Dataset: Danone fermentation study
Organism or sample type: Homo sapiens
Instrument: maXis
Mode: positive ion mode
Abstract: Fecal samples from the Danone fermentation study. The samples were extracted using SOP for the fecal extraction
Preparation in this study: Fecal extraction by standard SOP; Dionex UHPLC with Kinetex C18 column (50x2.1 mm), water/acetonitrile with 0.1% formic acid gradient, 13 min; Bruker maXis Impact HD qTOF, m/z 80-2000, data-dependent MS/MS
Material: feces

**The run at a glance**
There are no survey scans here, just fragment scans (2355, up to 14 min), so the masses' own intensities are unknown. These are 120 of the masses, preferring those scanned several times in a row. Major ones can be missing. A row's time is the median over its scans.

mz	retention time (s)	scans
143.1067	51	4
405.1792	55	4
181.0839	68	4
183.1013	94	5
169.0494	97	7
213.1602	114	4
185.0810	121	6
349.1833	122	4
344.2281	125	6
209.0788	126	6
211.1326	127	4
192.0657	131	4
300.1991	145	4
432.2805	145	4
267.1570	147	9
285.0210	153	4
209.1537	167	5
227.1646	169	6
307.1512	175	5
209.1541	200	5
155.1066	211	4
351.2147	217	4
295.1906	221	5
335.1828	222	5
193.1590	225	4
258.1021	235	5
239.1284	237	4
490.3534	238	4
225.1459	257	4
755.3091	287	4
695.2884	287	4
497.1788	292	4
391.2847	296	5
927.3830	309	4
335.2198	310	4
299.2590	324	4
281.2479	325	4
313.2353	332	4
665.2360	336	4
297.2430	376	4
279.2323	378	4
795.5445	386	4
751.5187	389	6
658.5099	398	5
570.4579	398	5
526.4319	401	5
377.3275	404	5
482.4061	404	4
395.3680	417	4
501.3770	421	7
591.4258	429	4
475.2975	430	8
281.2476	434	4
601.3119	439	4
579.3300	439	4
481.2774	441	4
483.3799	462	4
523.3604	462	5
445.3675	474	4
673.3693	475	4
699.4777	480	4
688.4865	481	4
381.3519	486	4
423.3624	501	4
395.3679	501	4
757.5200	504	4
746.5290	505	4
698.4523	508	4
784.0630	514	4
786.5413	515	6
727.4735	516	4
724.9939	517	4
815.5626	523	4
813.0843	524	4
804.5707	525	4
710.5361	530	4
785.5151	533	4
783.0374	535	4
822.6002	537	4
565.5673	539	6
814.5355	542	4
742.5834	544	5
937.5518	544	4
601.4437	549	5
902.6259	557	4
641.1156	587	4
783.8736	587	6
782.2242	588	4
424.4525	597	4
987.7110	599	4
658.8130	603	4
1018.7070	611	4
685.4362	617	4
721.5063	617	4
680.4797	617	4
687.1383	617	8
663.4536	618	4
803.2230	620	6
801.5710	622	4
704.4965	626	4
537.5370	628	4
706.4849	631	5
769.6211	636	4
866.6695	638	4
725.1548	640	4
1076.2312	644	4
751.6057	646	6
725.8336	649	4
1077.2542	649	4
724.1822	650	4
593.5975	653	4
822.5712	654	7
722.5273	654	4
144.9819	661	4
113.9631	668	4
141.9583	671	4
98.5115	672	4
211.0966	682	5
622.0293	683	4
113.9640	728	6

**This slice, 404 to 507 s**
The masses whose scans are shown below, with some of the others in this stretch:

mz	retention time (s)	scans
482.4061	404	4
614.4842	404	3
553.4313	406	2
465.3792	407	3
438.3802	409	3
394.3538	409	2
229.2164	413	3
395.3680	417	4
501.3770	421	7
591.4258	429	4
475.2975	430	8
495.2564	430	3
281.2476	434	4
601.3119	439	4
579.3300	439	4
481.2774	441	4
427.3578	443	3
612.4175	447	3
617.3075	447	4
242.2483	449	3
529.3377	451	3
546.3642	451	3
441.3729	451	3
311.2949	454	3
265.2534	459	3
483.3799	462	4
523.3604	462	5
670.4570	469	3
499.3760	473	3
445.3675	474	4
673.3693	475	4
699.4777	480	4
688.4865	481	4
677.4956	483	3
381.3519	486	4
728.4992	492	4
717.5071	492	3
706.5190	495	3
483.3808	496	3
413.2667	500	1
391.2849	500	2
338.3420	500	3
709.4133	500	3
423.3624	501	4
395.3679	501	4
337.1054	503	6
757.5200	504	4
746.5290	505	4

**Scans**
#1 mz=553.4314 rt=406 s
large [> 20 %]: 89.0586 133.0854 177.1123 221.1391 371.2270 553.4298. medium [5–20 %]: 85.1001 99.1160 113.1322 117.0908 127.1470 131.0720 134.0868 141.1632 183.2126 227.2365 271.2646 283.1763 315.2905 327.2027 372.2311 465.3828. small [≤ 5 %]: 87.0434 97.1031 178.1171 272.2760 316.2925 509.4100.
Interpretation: Likely formula C29H60O9 ([M+H]+, ion C29H61O9+). Likely class: Organooxygen compounds.
Possible structures for C29H60O9 [M+H]+ (probability): CCCCCCCCCCCCCOCCOCCOCCOCCOCCOCCOCCOCCO 36%; CC(C)CCCCCCCCCCOCCOCCOCCOCCOCCOCCOCCOCCO 5%; none of these 59%

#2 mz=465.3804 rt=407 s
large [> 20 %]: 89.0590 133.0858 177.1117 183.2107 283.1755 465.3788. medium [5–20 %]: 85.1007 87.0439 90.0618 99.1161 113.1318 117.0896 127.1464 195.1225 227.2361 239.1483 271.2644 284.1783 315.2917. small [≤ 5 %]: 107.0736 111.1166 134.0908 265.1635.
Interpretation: Likely formula C25H52O7 ([M+H]+, ion C25H53O7+).
Possible structures for C25H52O7 [M+H]+ (probability): CCCCCCCCCCCCCOCCOCCOCCOCCOCCOCCO 34%; CC(C)CCCCCCCCCCOCCOCCOCCOCCOCCOCCO 13%; none of these 53%

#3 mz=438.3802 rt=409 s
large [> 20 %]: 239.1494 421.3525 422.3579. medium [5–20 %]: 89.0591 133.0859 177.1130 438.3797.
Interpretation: Likely formula C23H48O6 ([M+NH4]+, ion C23H52NO6+).
Possible structures for C23H48O6 [M+NH4]+ (probability): 2-[2-[2-[2-(2-tridecoxyethoxy)ethoxy]ethoxy]ethoxy]ethanol, CCCCCCCCCCCCCOCCOCCOCCOCCOCCO 37%; CCCCCCCCCCC(C)COCCOCCOCCOCCOCCO (in silico) 3%; none of these 60%

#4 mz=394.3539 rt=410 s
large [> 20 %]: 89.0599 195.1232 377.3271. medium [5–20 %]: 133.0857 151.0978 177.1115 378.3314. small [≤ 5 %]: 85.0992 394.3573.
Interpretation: Likely formula C21H44O5 ([M+NH4]+, ion C21H48NO5+).
Possible structures for C21H44O5 [M+NH4]+ (probability): 2-[2-[2-(2-tridecoxyethoxy)ethoxy]ethoxy]ethanol, CCCCCCCCCCCCCOCCOCCOCCOCCO 26%; 2-[2-[2-[2-(11-methyldodecoxy)ethoxy]ethoxy]ethoxy]ethanol, CC(C)CCCCCCCCCCOCCOCCOCCOCCO 3%; none of these 71%

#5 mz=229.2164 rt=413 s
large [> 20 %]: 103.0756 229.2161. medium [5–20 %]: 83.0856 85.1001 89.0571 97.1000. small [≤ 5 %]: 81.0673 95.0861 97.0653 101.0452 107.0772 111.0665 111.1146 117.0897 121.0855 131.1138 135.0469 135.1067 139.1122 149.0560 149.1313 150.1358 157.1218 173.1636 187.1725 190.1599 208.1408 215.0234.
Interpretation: The ion is C14H29O2+.

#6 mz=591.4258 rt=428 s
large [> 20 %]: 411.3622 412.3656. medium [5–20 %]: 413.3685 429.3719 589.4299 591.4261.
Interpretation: Likely formula C35H58O7 ([M+H]+, ion C35H59O7+).
Possible structures for C35H58O7 [M+H]+ (probability): CCC(CCC(C)C1CCC2C3C(=O)C=C4CC(OC5OC(CO)C(O)C(O)C5O)CCC4(C)C3CCC12C)C(C)C 47%; none of these 53%

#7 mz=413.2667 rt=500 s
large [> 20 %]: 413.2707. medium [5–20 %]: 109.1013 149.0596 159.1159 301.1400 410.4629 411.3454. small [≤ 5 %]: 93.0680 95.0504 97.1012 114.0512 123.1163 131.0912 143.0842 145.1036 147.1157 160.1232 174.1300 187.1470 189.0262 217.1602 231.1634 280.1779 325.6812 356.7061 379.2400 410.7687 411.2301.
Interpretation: Low-mass fragments fit 159.1159 C12H15+, 123.1163 C9H15+, 109.1013 C8H13+, 97.1012 C7H13+.

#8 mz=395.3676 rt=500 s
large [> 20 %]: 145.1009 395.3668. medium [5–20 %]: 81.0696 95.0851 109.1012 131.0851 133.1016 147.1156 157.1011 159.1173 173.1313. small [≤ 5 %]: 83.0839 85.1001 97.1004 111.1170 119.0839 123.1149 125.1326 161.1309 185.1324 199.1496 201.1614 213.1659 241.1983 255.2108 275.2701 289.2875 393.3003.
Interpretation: Ion formula probably C29H47+. Likely class: Steroids and steroid derivatives.
Possible structures (probability): Ikshusterol, CCC(CCC(C)C1CCC2C3C(O)C=C4CC(O)CCC4(C)C3CCC12C)C(C)C as [M+H-2H2O]+ 19%; Stigmast-4-ene-3,6-diol, CCC(CCC(C)C1CCC2C3CC(O)C4=CC(O)CCC4(C)C3CCC12C)C(C)C as [M+H-2H2O]+ 4%; CCC(CCC(C)C1CCC2C3C=CC4=CC=CCC4(C)C3CCC12C)C(C)C as [M+H]+ 4%; none of these 73%

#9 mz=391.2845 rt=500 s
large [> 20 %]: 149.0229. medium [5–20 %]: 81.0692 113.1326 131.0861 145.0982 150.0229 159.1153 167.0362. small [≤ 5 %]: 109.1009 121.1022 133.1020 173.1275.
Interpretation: Likely formula C24H38O4 ([M+H]+, ion C24H39O4+).

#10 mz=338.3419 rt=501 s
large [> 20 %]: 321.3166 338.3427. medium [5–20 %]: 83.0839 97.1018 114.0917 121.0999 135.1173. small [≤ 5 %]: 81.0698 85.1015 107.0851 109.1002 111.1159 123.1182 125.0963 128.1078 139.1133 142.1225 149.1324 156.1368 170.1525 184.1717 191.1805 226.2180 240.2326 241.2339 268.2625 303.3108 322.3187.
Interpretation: The ion is C22H44NO+. A better scan would help confirm this.

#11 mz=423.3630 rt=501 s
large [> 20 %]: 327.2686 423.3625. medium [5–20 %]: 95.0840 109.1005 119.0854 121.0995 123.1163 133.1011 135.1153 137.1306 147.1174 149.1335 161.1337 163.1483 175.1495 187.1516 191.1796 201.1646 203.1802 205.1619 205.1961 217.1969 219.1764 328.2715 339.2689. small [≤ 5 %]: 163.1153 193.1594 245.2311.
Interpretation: Likely formula C30H46O ([M+H]+, ion C30H47O+).

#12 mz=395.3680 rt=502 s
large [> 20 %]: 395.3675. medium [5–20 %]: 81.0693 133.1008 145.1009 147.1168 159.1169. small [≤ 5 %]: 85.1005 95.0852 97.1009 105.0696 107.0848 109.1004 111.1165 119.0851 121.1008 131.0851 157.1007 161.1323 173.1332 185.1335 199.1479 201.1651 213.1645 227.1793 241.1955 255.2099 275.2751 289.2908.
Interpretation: Ion formula probably C29H47+.
Possible structures (probability): Ikshusterol, CCC(CCC(C)C1CCC2C3C(O)C=C4CC(O)CCC4(C)C3CCC12C)C(C)C as [M+H-2H2O]+ 19%; Stigmast-4-ene-3,6-diol, CCC(CCC(C)C1CCC2C3CC(O)C4=CC(O)CCC4(C)C3CCC12C)C(C)C as [M+H-2H2O]+ 4%; CCC(CCC(C)C1CCC2C3C=CC4=CC=CCC4(C)C3CCC12C)C(C)C as [M+H]+ 4%; none of these 73%

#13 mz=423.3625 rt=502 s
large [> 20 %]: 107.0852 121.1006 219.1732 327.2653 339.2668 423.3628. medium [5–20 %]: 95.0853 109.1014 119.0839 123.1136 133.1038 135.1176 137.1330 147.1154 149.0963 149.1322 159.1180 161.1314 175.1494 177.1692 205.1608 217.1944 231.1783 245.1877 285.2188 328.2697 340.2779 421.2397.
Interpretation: Likely formula C30H46O ([M+H]+, ion C30H47O+).

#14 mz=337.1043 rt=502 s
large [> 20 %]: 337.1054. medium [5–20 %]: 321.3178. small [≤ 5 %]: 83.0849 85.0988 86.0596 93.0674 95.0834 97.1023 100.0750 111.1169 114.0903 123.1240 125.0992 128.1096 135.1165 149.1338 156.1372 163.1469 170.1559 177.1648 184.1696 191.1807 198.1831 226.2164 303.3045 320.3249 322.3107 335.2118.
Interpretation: Ion formula probably C18H18NaO5+. A better scan would help confirm this.

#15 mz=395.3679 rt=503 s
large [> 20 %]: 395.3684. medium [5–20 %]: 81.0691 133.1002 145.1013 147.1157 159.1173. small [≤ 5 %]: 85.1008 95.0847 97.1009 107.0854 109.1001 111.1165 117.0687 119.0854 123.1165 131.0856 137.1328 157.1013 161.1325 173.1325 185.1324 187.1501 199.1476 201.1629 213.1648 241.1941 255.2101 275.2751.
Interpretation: Ion formula probably C29H47+. Likely class: Steroids and steroid derivatives.
Possible structures (probability): Ikshusterol, CCC(CCC(C)C1CCC2C3C(O)C=C4CC(O)CCC4(C)C3CCC12C)C(C)C as [M+H-2H2O]+ 19%; Stigmast-4-ene-3,6-diol, CCC(CCC(C)C1CCC2C3CC(O)C4=CC(O)CCC4(C)C3CCC12C)C(C)C as [M+H-2H2O]+ 4%; CCC(CCC(C)C1CCC2C3C=CC4=CC=CCC4(C)C3CCC12C)C(C)C as [M+H]+ 4%; none of these 73%

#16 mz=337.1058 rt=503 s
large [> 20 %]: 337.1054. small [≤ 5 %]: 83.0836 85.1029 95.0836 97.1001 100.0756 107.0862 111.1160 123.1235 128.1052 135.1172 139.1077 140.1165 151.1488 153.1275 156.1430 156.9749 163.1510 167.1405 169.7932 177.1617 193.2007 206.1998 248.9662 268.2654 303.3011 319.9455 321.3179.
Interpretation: Ion formula probably C18H18NaO5+. A better scan would help confirm this.

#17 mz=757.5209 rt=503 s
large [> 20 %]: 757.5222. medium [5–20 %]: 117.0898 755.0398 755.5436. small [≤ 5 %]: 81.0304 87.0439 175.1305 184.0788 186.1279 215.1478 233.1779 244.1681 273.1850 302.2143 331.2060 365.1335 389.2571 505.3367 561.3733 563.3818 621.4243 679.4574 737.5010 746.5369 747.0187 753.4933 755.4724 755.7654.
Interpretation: Ion formula probably C41H75NO9P+. The selected precursor is its M+1 isotope peak.

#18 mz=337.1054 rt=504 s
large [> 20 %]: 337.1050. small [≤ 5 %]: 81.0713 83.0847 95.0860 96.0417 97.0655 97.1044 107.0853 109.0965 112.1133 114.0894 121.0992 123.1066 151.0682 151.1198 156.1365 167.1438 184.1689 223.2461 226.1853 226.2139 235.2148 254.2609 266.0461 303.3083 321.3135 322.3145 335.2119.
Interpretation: Ion formula probably C18H18NaO5+. A better scan would help confirm this.

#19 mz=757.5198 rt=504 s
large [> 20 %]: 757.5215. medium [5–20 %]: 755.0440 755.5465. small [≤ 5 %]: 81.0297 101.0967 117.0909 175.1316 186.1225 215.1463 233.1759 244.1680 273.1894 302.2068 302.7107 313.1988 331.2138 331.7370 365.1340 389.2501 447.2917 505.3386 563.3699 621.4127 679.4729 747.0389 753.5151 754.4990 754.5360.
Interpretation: Losses from the precursor: C6H6 to 679.4729. Ion formula probably C41H75NO9P+. The selected precursor is its M+1 isotope peak.

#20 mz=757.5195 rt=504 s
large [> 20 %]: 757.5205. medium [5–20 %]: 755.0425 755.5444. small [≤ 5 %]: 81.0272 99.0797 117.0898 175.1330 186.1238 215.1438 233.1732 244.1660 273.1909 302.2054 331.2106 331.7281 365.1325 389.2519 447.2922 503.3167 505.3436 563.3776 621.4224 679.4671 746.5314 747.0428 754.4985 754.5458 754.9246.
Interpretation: Ion formula probably C41H75NO9P+. The selected precursor is its M+1 isotope peak.

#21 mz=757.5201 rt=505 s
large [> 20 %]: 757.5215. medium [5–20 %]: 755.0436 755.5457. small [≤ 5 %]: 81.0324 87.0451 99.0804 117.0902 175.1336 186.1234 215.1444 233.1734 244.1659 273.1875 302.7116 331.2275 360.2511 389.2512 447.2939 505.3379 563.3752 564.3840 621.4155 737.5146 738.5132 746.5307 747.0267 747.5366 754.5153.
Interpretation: Ion formula probably C41H75NO9P+. The selected precursor is its M+1 isotope peak.

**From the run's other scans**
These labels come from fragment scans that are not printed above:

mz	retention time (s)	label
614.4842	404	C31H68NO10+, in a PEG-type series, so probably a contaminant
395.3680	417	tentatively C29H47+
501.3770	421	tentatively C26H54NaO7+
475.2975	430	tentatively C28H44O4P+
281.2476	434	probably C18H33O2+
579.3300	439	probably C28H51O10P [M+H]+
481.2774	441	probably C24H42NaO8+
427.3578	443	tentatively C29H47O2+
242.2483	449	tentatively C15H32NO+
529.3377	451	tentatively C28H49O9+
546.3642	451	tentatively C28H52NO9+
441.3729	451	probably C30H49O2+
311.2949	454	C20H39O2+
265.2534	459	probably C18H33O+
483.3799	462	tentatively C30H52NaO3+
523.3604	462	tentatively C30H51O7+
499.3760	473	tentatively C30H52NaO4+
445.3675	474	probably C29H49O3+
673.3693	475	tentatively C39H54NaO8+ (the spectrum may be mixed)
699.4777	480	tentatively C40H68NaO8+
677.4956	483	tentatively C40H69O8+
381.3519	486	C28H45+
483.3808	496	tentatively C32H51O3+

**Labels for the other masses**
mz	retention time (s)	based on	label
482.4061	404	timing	probably [M+NH4]+ of the molecule that gives 465.3792 (C25H52O7), in a PEG-type series, so probably a contaminant
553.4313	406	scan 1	probably C29H60O9 [M+H]+, in a PEG-type series, so probably a contaminant
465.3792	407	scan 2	probably C25H52O7 [M+H]+, in a PEG-type series, so probably a contaminant
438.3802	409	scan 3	probably C23H48O6 [M+NH4]+, in a PEG-type series, so probably a contaminant
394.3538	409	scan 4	probably C21H44O5 [M+NH4]+, in a PEG-type series, so probably a contaminant
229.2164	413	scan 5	C14H29O2+
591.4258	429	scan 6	probably C35H58O7 [M+H]+
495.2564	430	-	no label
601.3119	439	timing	probably [M+Na]+ of the molecule that gives 579.3300 (C28H51O10P)
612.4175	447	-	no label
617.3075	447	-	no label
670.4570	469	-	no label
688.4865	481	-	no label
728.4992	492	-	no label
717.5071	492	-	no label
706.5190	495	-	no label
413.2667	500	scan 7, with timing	probably [M+Na]+ of the molecule that gives 391.2849 (C24H38O4)
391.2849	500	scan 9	probably C24H38O4 [M+H]+
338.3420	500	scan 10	probably C22H44NO+
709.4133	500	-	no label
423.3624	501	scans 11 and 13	probably C30H46O [M+H]+
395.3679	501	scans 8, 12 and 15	tentatively C29H47+
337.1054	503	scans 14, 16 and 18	tentatively C18H18NaO5+
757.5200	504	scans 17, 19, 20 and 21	perhaps an isotope peak of C41H75NO9P+
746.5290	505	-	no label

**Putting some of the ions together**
- At 407 s, 2 masses probably come from one molecule, C25H52O7, in a PEG-type series, so probably a contaminant: 465.3792 [M+H]+ and 482.4061 [M+NH4]+.
- At 439 s, 2 masses probably come from one molecule, C28H51O10P: 579.3300 [M+H]+ and 601.3119 [M+Na]+.
- At 500 s, 2 masses probably come from one molecule, C24H38O4: 391.2849 [M+H]+ and 413.2667 [M+Na]+.